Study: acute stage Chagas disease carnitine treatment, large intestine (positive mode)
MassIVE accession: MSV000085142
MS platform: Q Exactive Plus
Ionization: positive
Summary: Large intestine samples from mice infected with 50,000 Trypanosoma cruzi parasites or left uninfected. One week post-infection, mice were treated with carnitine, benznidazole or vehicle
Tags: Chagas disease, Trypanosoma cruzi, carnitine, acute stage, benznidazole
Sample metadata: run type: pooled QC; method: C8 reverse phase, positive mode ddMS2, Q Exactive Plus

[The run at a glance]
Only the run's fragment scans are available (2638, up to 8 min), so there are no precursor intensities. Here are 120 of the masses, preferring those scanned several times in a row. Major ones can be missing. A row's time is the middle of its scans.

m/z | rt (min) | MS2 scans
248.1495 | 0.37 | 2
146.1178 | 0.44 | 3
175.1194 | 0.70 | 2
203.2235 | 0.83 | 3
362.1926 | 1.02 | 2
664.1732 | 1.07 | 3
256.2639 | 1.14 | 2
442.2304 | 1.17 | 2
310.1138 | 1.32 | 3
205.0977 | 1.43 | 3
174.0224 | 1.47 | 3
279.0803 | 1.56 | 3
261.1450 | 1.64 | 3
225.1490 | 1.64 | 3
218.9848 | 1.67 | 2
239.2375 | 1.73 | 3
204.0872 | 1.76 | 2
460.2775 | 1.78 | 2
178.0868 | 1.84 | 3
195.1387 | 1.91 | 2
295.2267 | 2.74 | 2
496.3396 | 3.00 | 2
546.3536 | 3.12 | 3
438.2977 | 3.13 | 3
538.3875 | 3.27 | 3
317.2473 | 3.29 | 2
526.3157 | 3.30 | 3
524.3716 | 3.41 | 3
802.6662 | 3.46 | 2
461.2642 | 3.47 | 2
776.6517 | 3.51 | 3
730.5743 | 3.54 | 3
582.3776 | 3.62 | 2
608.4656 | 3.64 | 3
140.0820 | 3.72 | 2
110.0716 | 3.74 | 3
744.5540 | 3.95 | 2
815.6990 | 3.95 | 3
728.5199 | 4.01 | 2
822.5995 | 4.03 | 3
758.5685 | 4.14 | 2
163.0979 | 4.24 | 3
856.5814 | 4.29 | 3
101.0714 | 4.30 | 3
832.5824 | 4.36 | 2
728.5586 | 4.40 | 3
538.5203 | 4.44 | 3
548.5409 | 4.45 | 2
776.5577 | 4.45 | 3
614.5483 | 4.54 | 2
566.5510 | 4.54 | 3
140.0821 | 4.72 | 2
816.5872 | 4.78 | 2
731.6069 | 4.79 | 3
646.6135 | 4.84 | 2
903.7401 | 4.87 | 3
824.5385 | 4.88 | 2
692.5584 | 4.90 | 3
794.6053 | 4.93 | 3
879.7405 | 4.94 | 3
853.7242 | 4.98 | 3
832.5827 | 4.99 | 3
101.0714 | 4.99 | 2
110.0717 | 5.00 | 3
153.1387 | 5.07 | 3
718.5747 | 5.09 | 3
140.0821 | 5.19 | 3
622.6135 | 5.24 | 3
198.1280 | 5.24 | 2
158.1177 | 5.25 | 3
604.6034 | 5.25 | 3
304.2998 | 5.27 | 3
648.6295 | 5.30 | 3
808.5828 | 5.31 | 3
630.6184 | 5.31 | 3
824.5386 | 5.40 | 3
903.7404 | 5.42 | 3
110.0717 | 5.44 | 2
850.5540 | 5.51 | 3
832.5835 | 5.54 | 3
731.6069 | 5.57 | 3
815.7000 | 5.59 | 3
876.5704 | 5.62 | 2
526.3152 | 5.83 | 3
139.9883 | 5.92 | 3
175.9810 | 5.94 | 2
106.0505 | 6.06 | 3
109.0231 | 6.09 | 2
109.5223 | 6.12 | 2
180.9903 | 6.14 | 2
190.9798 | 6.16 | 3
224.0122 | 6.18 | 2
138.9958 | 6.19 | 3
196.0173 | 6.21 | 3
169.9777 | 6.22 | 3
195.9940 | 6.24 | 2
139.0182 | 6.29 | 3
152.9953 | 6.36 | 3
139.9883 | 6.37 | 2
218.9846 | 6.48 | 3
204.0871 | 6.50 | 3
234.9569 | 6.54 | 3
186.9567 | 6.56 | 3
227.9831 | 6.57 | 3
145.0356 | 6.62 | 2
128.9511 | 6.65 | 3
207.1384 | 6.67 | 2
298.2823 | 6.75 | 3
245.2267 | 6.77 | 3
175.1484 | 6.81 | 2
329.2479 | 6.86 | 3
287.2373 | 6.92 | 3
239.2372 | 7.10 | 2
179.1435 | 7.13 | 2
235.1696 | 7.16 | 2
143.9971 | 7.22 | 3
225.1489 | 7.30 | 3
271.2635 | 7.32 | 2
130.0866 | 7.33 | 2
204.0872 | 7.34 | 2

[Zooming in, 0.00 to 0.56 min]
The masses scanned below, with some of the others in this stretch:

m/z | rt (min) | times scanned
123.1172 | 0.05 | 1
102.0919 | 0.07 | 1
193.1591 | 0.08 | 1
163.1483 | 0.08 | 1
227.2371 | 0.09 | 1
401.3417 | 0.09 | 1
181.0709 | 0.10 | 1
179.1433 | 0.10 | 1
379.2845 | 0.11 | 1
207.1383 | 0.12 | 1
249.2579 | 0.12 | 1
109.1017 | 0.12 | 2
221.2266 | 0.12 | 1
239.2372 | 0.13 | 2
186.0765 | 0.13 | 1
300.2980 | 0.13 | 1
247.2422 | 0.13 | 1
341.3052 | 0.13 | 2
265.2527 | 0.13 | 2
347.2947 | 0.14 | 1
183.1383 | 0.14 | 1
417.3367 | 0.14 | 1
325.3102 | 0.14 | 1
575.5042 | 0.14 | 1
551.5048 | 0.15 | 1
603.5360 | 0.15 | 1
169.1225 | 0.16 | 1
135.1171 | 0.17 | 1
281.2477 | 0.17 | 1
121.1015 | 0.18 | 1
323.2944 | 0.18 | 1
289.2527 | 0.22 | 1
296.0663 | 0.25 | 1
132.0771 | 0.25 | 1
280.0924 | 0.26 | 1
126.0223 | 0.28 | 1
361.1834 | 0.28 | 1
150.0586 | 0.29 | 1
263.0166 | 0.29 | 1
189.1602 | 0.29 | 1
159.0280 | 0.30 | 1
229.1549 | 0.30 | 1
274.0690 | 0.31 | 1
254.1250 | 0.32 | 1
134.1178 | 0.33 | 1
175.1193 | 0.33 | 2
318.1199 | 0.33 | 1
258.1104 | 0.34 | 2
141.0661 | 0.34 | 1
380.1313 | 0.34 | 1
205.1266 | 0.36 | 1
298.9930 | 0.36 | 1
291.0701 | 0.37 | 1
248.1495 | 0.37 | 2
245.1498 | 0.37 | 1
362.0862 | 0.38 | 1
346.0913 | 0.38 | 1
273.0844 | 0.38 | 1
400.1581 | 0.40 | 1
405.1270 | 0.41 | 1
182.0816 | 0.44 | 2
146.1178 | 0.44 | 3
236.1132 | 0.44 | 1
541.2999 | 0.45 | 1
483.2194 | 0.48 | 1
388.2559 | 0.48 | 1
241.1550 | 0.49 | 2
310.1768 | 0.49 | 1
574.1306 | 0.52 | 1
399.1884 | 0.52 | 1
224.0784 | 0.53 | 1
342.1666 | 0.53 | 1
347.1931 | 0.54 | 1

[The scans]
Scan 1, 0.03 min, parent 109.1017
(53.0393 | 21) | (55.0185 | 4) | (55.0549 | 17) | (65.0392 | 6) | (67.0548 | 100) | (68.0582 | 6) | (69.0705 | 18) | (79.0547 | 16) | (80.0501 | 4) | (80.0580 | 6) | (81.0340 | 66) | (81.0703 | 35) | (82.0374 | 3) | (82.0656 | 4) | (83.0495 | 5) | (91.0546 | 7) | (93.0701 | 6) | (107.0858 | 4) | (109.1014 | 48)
Composition C8H13+; not identified further.
Peak formulas, by exact mass:
109.1014 C8H13+ (precursor)
93.0701 C7H9+ (CH4 lost)
81.0703 C6H9+ (C2H4 lost)
79.0547 C6H7+ (C2H6 lost)
69.0705 C5H9+ (C3H4 lost)
67.0548 C5H7+ (C3H6 lost)
65.0392 C5H5+ (C3H8 lost)
55.0549 C4H7+ (C4H6 lost)
53.0393 C4H5+ (C4H8 lost)

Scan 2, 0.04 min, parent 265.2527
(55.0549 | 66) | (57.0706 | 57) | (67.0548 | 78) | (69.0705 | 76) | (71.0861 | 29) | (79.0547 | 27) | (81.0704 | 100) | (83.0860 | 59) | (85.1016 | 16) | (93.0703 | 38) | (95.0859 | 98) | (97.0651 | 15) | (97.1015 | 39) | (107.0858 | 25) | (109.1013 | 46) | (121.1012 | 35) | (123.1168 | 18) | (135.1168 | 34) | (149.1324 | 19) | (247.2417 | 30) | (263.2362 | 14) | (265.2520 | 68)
Composition C18H33O+; not identified further. Likely class: Fatty Acyls.
Peak formulas, by exact mass:
265.2520 C18H33O+ (precursor)
247.2417 C18H31+ (H2O lost)
149.1324 C11H17+
135.1168 C10H15+
123.1168 C9H15+
121.1012 C9H13+
109.1013 C8H13+
107.0858 C8H11+
97.1015 C7H13+
97.0651 C6H9O+
95.0859 C7H11+
93.0703 C7H9+
85.1016 C6H13+
83.0860 C6H11+
81.0704 C6H9+
79.0547 C6H7+
71.0861 C5H11+
69.0705 C5H9+
67.0548 C5H7+
57.0706 C4H9+
55.0549 C4H7+

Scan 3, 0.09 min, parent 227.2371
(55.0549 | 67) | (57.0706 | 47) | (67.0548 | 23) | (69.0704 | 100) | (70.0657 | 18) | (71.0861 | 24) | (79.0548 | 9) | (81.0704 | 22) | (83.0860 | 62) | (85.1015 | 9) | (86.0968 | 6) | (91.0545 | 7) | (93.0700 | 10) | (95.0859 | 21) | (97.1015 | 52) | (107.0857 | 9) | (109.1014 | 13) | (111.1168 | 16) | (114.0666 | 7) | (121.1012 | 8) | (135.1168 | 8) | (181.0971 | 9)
Ion C15H31O+; neutral C15H30O, RDBE 1; structure open.
Peak formulas, by exact mass:
111.1168 C8H15+
109.1014 C8H13+
97.1015 C7H13+
95.0859 C7H11+
85.1015 C6H13+
83.0860 C6H11+
81.0704 C6H9+
71.0861 C5H11+
69.0704 C5H9+
67.0548 C5H7+
57.0706 C4H9+
55.0549 C4H7+

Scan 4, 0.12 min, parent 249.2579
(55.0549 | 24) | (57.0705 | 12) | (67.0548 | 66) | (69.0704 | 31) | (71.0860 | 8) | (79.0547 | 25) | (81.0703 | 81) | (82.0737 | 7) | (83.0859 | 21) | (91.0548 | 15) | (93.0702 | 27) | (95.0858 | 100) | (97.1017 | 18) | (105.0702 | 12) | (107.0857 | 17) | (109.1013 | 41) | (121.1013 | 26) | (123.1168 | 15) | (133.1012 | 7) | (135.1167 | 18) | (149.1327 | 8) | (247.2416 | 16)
Composition C18H33+; not identified further.
Peak formulas, by exact mass:
149.1327 C11H17+
135.1167 C10H15+
123.1168 C9H15+
121.1013 C9H13+
109.1013 C8H13+
107.0857 C8H11+
97.1017 C7H13+
95.0858 C7H11+
93.0702 C7H9+
83.0859 C6H11+
81.0703 C6H9+
79.0547 C6H7+
71.0860 C5H11+
69.0704 C5H9+
67.0548 C5H7+
57.0705 C4H9+
55.0549 C4H7+

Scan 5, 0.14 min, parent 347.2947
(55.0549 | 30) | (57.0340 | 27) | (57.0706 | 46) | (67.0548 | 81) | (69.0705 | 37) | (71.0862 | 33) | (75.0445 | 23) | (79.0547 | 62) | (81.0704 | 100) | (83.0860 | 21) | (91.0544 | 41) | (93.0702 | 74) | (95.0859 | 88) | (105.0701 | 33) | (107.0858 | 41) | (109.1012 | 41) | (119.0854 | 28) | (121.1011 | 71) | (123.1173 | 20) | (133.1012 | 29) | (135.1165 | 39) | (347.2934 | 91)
Composition C23H39O2+; not identified further.
Peak formulas, by exact mass:
347.2934 C23H39O2+ (precursor)
135.1165 C10H15+
133.1012 C10H13+
123.1173 C9H15+
121.1011 C9H13+
119.0854 C9H11+
109.1012 C8H13+
107.0858 C8H11+
105.0701 C8H9+
95.0859 C7H11+
93.0702 C7H9+
91.0544 C7H7+
83.0860 C6H11+
81.0704 C6H9+
79.0547 C6H7+
75.0445 C3H7O2+
71.0862 C5H11+
69.0705 C5H9+
67.0548 C5H7+
57.0706 C4H9+
57.0340 C3H5O+
55.0549 C4H7+

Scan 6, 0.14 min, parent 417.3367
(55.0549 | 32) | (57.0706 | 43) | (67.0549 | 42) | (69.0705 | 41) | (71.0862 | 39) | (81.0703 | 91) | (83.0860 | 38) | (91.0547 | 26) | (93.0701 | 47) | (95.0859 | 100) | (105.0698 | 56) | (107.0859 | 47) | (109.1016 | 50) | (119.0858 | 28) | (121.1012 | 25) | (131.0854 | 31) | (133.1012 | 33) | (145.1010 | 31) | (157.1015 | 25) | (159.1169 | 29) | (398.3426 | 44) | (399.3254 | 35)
Composition C27H45O3+; not identified further.
Peak formulas, by exact mass:
399.3254 C27H43O2+ (H2O lost)
159.1169 C12H15+
157.1015 C12H13+
145.1010 C11H13+
133.1012 C10H13+
131.0854 C10H11+
121.1012 C9H13+
119.0858 C9H11+
109.1016 C8H13+
107.0859 C8H11+
105.0698 C8H9+
95.0859 C7H11+
93.0701 C7H9+
91.0547 C7H7+
83.0860 C6H11+
81.0703 C6H9+
71.0862 C5H11+
69.0705 C5H9+
67.0549 C5H7+
57.0706 C4H9+
55.0549 C4H7+

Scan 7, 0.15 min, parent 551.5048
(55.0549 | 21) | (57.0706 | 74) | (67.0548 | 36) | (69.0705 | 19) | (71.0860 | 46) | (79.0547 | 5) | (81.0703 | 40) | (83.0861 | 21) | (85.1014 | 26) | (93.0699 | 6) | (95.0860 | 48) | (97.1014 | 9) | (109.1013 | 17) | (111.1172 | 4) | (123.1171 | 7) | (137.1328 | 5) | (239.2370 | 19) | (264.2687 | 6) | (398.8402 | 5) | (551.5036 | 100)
Composition C35H67O4+; not identified further.
Peak formulas, by exact mass:
551.5036 C35H67O4+ (precursor)
239.2370 C16H31O+
137.1328 C10H17+
123.1171 C9H15+
111.1172 C8H15+
109.1013 C8H13+
97.1014 C7H13+
95.0860 C7H11+
93.0699 C7H9+
85.1014 C6H13+
83.0861 C6H11+
81.0703 C6H9+
79.0547 C6H7+
71.0860 C5H11+
69.0705 C5H9+
67.0548 C5H7+
57.0706 C4H9+
55.0549 C4H7+

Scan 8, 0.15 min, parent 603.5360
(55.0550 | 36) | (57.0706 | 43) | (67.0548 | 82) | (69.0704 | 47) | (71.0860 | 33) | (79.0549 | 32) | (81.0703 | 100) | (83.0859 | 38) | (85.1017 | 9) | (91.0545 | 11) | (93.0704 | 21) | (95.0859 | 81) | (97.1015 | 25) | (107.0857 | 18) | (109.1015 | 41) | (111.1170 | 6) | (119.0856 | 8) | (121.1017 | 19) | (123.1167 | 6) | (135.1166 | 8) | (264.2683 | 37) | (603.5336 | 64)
C39H71O4+; most likely C39H72O5 as [M+H-H2O]+. No structure assigned.
Peak formulas, by exact mass:
603.5336 C39H71O4+ (precursor)
135.1166 C10H15+
123.1167 C9H15+
121.1017 C9H13+
119.0856 C9H11+
111.1170 C8H15+
109.1015 C8H13+
107.0857 C8H11+
97.1015 C7H13+
95.0859 C7H11+
93.0704 C7H9+
91.0545 C7H7+
85.1017 C6H13+
83.0859 C6H11+
81.0703 C6H9+
79.0549 C6H7+
71.0860 C5H11+
69.0704 C5H9+
67.0548 C5H7+
57.0706 C4H9+
55.0550 C4H7+

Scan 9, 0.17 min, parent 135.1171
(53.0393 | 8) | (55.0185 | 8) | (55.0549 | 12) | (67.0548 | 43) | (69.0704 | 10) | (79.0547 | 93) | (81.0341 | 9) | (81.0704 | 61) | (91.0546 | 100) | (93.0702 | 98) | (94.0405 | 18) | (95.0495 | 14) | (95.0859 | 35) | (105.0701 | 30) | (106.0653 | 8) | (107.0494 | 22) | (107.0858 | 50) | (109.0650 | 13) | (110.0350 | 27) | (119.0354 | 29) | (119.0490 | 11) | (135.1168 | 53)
Composition C10H15+; not identified further.
Peak formulas, by exact mass:
135.1168 C10H15+ (precursor)
107.0858 C8H11+ (C2H4 lost)
105.0701 C8H9+ (C2H6 lost)
95.0859 C7H11+ (C3H4 lost)
93.0702 C7H9+ (C3H6 lost)
91.0546 C7H7+ (C3H8 lost)
81.0704 C6H9+ (C4H6 lost)
79.0547 C6H7+ (C4H8 lost)
69.0704 C5H9+ (C5H6 lost)
67.0548 C5H7+ (C5H8 lost)
55.0549 C4H7+ (C6H8 lost)
53.0393 C4H5+ (C6H10 lost)

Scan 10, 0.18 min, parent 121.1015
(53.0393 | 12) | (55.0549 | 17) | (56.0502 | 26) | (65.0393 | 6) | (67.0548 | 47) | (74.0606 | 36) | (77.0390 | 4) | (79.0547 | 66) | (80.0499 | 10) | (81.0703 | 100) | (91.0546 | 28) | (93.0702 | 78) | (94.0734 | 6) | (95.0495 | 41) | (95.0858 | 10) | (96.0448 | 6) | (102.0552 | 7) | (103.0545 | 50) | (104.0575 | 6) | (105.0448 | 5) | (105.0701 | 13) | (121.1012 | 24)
Composition C9H13+; not identified further.
Peak formulas, by exact mass:
121.1012 C9H13+ (precursor)
105.0701 C8H9+ (CH4 lost)
95.0858 C7H11+ (C2H2 lost)
93.0702 C7H9+ (C2H4 lost)
91.0546 C7H7+ (C2H6 lost)
81.0703 C6H9+ (C3H4 lost)
79.0547 C6H7+ (C3H6 lost)
67.0548 C5H7+ (C4H6 lost)
65.0393 C5H5+ (C4H8 lost)
55.0549 C4H7+ (C5H6 lost)
53.0393 C4H5+ (C5H8 lost)

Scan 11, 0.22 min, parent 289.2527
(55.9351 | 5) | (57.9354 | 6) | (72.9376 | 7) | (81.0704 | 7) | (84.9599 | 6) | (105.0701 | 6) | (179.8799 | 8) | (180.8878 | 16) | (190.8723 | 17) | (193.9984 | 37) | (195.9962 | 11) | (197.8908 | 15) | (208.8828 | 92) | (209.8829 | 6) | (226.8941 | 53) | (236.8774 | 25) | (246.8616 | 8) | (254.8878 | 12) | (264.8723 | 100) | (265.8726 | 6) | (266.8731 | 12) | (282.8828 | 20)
Best ion formula, uncertain: C20H33O+. Much of the strong signal is not assigned to this ion.

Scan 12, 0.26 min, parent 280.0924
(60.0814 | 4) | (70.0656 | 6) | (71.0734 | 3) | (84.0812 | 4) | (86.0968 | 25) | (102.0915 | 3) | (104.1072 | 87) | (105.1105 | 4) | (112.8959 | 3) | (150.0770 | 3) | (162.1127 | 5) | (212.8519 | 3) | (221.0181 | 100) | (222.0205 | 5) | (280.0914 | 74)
[M+Na]+ of Glycero-3-phosphocholine (C8H20NO6P); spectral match. C[N+](C)(C)CCOP(=O)([O-])OCC(O)CO No standard was run, so an isomer is possible.
Peak formulas, by exact mass:
280.0914 C8H20NNaO6P+ (precursor)
221.0181 C5H11NaO6P+ (*CCOP(=O)([O-])OCC(O)CO)
104.1072 C5H14NO+ choline
86.0968 C5H12N+
60.0814 C3H10N+ protonated trimethylamine

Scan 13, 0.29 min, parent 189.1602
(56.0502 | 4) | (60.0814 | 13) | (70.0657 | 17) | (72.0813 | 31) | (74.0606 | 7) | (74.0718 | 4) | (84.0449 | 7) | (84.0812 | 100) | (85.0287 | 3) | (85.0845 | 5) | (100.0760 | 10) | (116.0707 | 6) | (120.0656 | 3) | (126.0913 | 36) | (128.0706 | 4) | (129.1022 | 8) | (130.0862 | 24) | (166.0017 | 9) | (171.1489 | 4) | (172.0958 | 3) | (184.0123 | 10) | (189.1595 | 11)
Composition C9H21N2O2+; not identified further. Likely class: Carboxylic acids and derivatives.
Peak formulas, by exact mass:
189.1595 C9H21N2O2+ (precursor)
171.1489 C9H19N2O+ (H2O lost)
130.0862 C6H12NO2+ (C3H9N lost)
129.1022 C6H13N2O+ (C3H8O lost)
126.0913 C7H12NO+
116.0707 C5H10NO2+ (C4H11N lost)
100.0760 C5H10NO+ (C4H11NO lost)
84.0812 C5H10N+
84.0449 C4H6NO+
74.0606 C3H8NO+
72.0813 C4H10N+
70.0657 C4H8N+
60.0814 C3H10N+

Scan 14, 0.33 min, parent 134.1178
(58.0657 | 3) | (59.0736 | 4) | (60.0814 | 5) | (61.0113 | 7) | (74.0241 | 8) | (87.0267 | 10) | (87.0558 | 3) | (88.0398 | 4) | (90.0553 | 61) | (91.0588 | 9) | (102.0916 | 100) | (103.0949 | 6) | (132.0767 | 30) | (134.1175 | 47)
C6H16NO2+; most likely C6H16NO2 as [M]+. No structure assigned. This scan alone may not settle the call.
Peak formulas, by exact mass:
134.1175 C6H16NO2+ (precursor)
102.0916 C5H12NO+ (CH4O lost)
90.0553 C3H8NO2+ (C3H8 lost)
60.0814 C3H10N+ (C3H6O2 lost)
Possible structures for C6H16NO2 [M]+ (probability):
COC(O)C[N+](C)(C)C (in silico), p=0.16
something else, p=0.84

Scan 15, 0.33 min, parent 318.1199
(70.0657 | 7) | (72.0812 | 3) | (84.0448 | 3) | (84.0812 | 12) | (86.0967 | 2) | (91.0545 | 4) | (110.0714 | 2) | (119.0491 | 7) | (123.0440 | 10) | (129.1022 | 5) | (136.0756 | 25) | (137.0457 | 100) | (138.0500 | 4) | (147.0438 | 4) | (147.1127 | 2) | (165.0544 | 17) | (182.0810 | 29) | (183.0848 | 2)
Fragments with one fitting formula: 84.0812 C5H10N+, 70.0657 C4H8N+. Ranked ion formulas (unconfirmed): C14H24NO3S2+ 0.21.

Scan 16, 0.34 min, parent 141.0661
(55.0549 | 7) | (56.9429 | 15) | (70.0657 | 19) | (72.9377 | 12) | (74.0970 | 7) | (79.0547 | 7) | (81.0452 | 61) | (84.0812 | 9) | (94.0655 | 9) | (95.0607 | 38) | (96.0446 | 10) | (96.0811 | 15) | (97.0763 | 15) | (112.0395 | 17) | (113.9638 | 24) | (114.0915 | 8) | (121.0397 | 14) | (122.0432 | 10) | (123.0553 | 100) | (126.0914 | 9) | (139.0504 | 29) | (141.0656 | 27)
C6H9N2O2+; most likely C6H8N2O2 as [M+H]+. No structure assigned.
Peak formulas, by exact mass:
141.0656 C6H9N2O2+ (precursor)
123.0553 C6H7N2O+ (H2O lost)
112.0395 C5H6NO2+ (CH3N lost)
97.0763 C5H9N2+ (CO2 lost)
96.0446 C5H6NO+ (CH3NO lost)
95.0607 C5H7N2+ (CH2O2 lost)
81.0452 C4H5N2+ (C2H4O2 lost)
70.0657 C4H8N+ (C2HNO2 lost)
55.0549 C4H7+ (C2H2N2O2 lost)
Possible structures for C6H8N2O2 [M+H]+ (probability):
imidazole propionate, O=C(O)CCc1c[nH]cn1, p=0.38
1-hydroxy-3-(1H-imidazol-4-yl)propan-2-one, O=C(CO)Cc1c[nH]cn1, p=0.03
something else, p=0.59

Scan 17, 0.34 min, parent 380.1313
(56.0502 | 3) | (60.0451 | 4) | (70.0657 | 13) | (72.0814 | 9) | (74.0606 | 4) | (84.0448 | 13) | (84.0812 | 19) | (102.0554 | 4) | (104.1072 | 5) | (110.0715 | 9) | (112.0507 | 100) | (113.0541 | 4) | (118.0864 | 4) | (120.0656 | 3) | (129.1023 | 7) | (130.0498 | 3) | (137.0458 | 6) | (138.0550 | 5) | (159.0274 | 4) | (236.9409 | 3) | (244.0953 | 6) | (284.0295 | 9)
Fragments with one fitting formula: 112.0507 C4H6N3O+, 110.0715 C5H8N3+, 84.0812 C5H10N+, 84.0448 C4H6NO+, 72.0814 C4H10N+, 70.0657 C4H8N+. Commonly read as 84.0812 (lysine or pipecolate immonium), though other structures fit. Ranked ion formulas (unconfirmed): C14H18N7O6+ 0.22.

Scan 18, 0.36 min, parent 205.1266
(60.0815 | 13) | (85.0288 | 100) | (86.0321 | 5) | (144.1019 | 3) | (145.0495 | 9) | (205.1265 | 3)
Composition C9H18NO4+; not identified further. The selected precursor is its M+1 isotope peak.

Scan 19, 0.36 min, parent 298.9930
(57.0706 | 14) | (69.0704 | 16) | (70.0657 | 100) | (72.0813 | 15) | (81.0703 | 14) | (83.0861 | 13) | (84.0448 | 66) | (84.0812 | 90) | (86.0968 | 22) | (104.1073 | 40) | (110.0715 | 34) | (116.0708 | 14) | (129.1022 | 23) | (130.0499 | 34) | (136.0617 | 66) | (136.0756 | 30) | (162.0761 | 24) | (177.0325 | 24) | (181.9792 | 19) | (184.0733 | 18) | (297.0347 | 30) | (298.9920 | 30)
Fragments with one fitting formula: 86.0968 C5H12N+, 84.0812 C5H10N+, 84.0448 C4H6NO+, 83.0861 C6H11+, 81.0703 C6H9+, 72.0813 C4H10N+, 70.0657 C4H8N+, 69.0704 C5H9+, 57.0706 C4H9+. Commonly read as 84.0812 (lysine or pipecolate immonium), 84.0448 (glutamate or glutamine fragment), 70.0657 (proline immonium), though other structures fit.

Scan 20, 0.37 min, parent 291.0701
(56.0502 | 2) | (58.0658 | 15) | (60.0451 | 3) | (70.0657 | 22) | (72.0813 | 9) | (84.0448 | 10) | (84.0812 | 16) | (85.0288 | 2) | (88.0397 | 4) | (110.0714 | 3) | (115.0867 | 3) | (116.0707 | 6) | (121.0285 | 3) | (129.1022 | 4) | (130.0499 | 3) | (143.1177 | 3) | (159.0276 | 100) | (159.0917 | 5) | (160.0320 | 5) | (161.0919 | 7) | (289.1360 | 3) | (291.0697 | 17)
Tentatively Inosine, O=c1nc[nH]c2c1ncn2C1OC(CO)C(O)C1O (C10H12N4O5, [M+Na]+).
Peak formulas, by exact mass:
291.0697 C10H12N4NaO5+ (precursor)
159.0917 C10H11N2+
159.0276 C5H4N4NaO+
116.0707 C5H10NO2+
88.0397 C3H6NO2+
84.0812 C5H10N+
84.0448 C4H6NO+
72.0813 C4H10N+
70.0657 C4H8N+
58.0658 C3H8N+
Possible structures for C10H12N4O5 [M+Na]+ (probability):
Inosine, O=c1nc[nH]c2c1ncn2C1OC(CO)C(O)C1O, p=0.64
2-(hydroxymethyl)-5-(7H-purin-6-yloxy)oxolane-3,4-diol, OCC1OC(Oc2ncnc3nc[nH]c23)C(O)C1O, p=0.04
something else, p=0.32

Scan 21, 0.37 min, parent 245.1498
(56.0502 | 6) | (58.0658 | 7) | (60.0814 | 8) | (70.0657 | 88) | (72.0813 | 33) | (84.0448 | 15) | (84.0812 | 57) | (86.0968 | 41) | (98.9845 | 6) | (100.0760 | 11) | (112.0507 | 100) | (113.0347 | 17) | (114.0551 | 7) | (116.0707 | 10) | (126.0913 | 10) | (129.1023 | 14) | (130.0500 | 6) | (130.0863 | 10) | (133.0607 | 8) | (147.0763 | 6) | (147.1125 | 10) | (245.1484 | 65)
Fragments with one fitting formula: 147.1125 C6H15N2O2+, 147.0763 C5H11N2O3+, 130.0500 C5H8NO3+, 116.0707 C5H10NO2+, 114.0551 C5H8NO2+, 113.0347 C4H5N2O2+, 100.0760 C5H10NO+, 86.0968 C5H12N+, 84.0812 C5H10N+, 84.0448 C4H6NO+, 72.0813 C4H10N+, 70.0657 C4H8N+, 60.0814 C3H10N+, 58.0658 C3H8N+, 56.0502 C3H6N+. Commonly read as 86.0968 (leucine or isoleucine immonium), 84.0812 (lysine or pipecolate immonium), 70.0657 (proline immonium), though other structures fit.

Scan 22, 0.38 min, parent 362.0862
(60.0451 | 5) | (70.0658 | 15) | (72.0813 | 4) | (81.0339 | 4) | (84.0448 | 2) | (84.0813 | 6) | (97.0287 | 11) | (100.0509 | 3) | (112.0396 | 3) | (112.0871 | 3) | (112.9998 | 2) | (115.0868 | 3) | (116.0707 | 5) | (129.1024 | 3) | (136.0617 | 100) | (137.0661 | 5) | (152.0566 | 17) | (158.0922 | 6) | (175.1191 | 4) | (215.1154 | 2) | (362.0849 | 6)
C11H17N5O7P+; most likely C11H16N5O7P as [M+H]+. No structure assigned.
Peak formulas, by exact mass:
362.0849 C11H17N5O7P+ (precursor)
158.0922 C6H12N3O2+
116.0707 C5H10NO2+
97.0287 C5H5O2+
84.0813 C5H10N+
81.0339 C5H5O+
72.0813 C4H10N+
70.0658 C4H8N+
60.0451 C2H6NO+

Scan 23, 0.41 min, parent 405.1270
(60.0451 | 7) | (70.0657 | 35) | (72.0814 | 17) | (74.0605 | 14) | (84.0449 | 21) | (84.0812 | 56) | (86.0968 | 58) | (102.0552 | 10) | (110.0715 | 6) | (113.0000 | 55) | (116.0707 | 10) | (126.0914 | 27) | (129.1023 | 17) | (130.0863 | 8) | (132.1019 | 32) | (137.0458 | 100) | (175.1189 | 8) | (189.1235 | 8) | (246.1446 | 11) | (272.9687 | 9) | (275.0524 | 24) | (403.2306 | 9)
Fragments with one fitting formula: 116.0707 C5H10NO2+, 110.0715 C5H8N3+, 102.0552 C4H8NO2+, 86.0968 C5H12N+, 84.0812 C5H10N+, 84.0449 C4H6NO+, 74.0605 C3H8NO+, 72.0814 C4H10N+, 70.0657 C4H8N+, 60.0451 C2H6NO+. Commonly read as 86.0968 (leucine or isoleucine immonium), 84.0812 (lysine or pipecolate immonium), 84.0449 (glutamate or glutamine fragment), though other structures fit. Ranked ion formulas (unconfirmed): C17H22N2NaO8+ 0.18.

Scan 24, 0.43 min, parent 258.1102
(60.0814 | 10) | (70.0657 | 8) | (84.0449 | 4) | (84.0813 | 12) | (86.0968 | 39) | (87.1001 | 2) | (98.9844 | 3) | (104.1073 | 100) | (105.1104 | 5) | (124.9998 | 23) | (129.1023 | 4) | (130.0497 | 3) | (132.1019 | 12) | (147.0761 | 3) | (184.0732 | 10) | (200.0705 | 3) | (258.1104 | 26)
Appears at about the same time as scan 12, and together they fit one molecule, C8H20NO6P, as [M+Na]+ there and [M+H]+ here. C8H20NO6P, [M+H]+: Glycero-3-phosphocholine or an isomer (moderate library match). C[N+](C)(C)CCOP(=O)([O-])OCC(O)CO.
Peak formulas, by exact mass:
258.1104 C8H21NO6P+ (precursor)
184.0732 C5H15NO4P+ (C3H6O2 lost)
124.9998 C2H6O4P+
104.1073 C5H14NO+
98.9844 H4O4P+
86.0968 C5H12N+
60.0814 C3H10N+

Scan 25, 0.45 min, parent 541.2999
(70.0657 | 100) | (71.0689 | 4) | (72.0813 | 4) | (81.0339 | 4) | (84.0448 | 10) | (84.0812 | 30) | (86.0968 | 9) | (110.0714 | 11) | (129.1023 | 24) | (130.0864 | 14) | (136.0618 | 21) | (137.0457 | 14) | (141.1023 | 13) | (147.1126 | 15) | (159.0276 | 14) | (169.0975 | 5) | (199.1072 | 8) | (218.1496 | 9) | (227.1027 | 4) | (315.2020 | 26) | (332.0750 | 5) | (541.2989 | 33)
C24H41N6O8+; most likely C24H40N6O8 as [M+H]+. No structure assigned. Likely class: Polypeptides.
Peak formulas, by exact mass:
541.2989 C24H41N6O8+ (precursor)
315.2020 C14H27N4O4+
227.1027 C10H15N2O4+
218.1496 C9H20N3O3+
169.0975 C8H13N2O2+
159.0276 C4H5N3O4+•
147.1126 C6H15N2O2+
141.1023 C7H13N2O+
136.0618 C5H6N5+
130.0864 C6H12NO2+
129.1023 C6H13N2O+
110.0714 C5H8N3+
86.0968 C5H12N+
84.0812 C5H10N+
84.0448 C4H6NO+
70.0657 C4H8N+
Possible structures for C24H40N6O8 [M+H]+ (probability):
CC(NC(=O)C1CCCN1C(=O)C(CCC(=O)O)NC(=O)C1CCCN1)C(=O)NC(CCCCN)C(=O)O (in silico), p=0.22
something else, p=0.78

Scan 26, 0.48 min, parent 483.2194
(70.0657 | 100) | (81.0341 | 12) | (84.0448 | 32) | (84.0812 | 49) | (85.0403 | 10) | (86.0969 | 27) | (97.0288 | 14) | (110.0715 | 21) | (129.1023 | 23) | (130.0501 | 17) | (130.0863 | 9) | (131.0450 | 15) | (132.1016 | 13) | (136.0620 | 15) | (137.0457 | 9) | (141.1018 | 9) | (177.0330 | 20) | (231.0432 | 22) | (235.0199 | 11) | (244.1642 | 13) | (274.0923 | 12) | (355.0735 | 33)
Fragments with one fitting formula: 136.0620 C5H6N5+, 130.0501 C5H8NO3+, 110.0715 C5H8N3+, 97.0288 C5H5O2+, 86.0969 C5H12N+, 85.0403 C3H5N2O+, 84.0812 C5H10N+, 84.0448 C4H6NO+, 81.0341 C5H5O+, 70.0657 C4H8N+. Commonly read as 136.0620 (protonated adenine), 110.0715 (histidine immonium), 86.0969 (leucine or isoleucine immonium), though other structures fit.

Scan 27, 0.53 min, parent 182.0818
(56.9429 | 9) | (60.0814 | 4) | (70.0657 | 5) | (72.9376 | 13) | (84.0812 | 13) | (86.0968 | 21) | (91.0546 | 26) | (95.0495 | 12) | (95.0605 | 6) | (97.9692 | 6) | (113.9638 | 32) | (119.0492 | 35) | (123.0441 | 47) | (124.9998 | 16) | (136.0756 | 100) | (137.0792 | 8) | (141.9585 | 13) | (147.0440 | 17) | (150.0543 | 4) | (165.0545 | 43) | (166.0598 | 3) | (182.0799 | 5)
C9H11NO3, [M+H]+: Tyrosine or an isomer (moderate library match). NC(Cc1ccc(O)cc1)C(=O)O.
Peak formulas, by exact mass:
182.0799 C9H12NO3+ (precursor)
165.0545 C9H9O3+ (NH3 lost)
147.0440 C9H7O2+ (H2O + NH3 lost)
136.0756 C8H10NO+ (CH2O2 lost)
123.0441 C7H7O2+ (C2H5NO lost)
119.0492 C8H7O+ (CH5NO2 lost)
95.0495 C6H7O+ (C3H5NO2 lost)
91.0546 C7H7+ (C2H5NO3 lost)

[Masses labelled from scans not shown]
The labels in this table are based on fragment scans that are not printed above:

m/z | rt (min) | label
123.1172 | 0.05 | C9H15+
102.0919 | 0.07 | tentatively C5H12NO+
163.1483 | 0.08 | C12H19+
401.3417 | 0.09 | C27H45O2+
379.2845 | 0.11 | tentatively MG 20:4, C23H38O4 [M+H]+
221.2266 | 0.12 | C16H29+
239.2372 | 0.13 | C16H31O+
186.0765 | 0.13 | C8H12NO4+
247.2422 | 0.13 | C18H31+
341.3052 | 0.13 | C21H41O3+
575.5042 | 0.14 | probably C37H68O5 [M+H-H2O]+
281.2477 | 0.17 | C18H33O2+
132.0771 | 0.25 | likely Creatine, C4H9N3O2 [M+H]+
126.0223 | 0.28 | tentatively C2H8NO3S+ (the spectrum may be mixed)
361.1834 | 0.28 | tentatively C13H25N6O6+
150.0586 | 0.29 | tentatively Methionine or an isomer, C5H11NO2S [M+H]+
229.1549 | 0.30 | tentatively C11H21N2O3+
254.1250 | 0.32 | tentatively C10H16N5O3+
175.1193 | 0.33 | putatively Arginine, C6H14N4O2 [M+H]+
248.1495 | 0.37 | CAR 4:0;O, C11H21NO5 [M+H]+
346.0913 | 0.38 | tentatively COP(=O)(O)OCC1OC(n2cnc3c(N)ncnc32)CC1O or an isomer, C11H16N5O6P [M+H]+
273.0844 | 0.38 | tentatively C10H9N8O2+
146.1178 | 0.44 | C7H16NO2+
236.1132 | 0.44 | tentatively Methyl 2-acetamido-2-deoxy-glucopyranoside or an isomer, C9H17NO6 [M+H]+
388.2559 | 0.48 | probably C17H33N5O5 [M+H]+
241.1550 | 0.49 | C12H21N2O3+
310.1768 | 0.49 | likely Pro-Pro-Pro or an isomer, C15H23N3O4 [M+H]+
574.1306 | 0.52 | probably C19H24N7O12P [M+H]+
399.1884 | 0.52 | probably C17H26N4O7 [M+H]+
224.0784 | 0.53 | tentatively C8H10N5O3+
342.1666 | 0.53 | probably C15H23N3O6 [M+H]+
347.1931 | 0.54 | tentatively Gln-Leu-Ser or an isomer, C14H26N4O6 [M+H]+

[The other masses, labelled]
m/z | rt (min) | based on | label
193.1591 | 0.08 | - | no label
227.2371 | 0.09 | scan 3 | C15H31O+
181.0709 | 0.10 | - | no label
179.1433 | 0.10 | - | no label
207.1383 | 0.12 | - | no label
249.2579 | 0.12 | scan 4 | C18H33+
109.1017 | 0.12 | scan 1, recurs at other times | C8H13+ (perhaps background, or a peak's tail)
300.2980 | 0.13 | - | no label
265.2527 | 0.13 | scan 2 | C18H33O+
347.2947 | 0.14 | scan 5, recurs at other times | C23H39O2+ (perhaps background, or a peak's tail)
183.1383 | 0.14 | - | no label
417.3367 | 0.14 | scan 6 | C27H45O3+
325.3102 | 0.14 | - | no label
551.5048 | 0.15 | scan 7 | C35H67O4+
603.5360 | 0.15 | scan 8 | probably C39H72O5 [M+H-H2O]+
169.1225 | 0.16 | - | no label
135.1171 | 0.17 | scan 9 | C10H15+
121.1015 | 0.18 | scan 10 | C9H13+
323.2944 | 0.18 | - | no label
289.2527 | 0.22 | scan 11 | tentatively C20H33O+ (the spectrum may be mixed)
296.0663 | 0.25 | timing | probably [M+K]+ of the molecule that gives 280.0924 (putatively Glycero-3-phosphocholine)
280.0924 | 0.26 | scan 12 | putatively Glycero-3-phosphocholine, C8H20NO6P [M+Na]+
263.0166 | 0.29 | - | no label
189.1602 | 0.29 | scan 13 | C9H21N2O2+
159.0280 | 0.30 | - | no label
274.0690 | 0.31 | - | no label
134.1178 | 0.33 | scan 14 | probably C6H16NO2 [M]+
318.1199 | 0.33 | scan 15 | no label
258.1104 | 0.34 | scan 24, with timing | probably [M+H]+ of the molecule that gives 280.0924 (putatively Glycero-3-phosphocholine)
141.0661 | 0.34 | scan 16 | probably C6H8N2O2 [M+H]+
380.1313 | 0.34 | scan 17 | no label
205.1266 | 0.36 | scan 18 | perhaps an isotope peak of C9H18NO4+
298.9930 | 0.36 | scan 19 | no label
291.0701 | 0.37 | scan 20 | tentatively Inosine, C10H12N4O5 [M+Na]+
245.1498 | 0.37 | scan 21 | no label
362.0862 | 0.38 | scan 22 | probably C11H16N5O7P [M+H]+
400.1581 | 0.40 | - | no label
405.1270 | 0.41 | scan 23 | no label
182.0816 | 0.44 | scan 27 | tentatively Tyrosine or an isomer, C9H11NO3 [M+H]+
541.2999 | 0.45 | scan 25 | probably C24H40N6O8 [M+H]+
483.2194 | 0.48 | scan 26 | no label

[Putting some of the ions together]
- At 0.26 min, 3 masses probably come from one molecule, putatively Glycero-3-phosphocholine (C8H20NO6P): 280.0924 [M+Na]+, 258.1104 [M+H]+ and 296.0663 [M+K]+.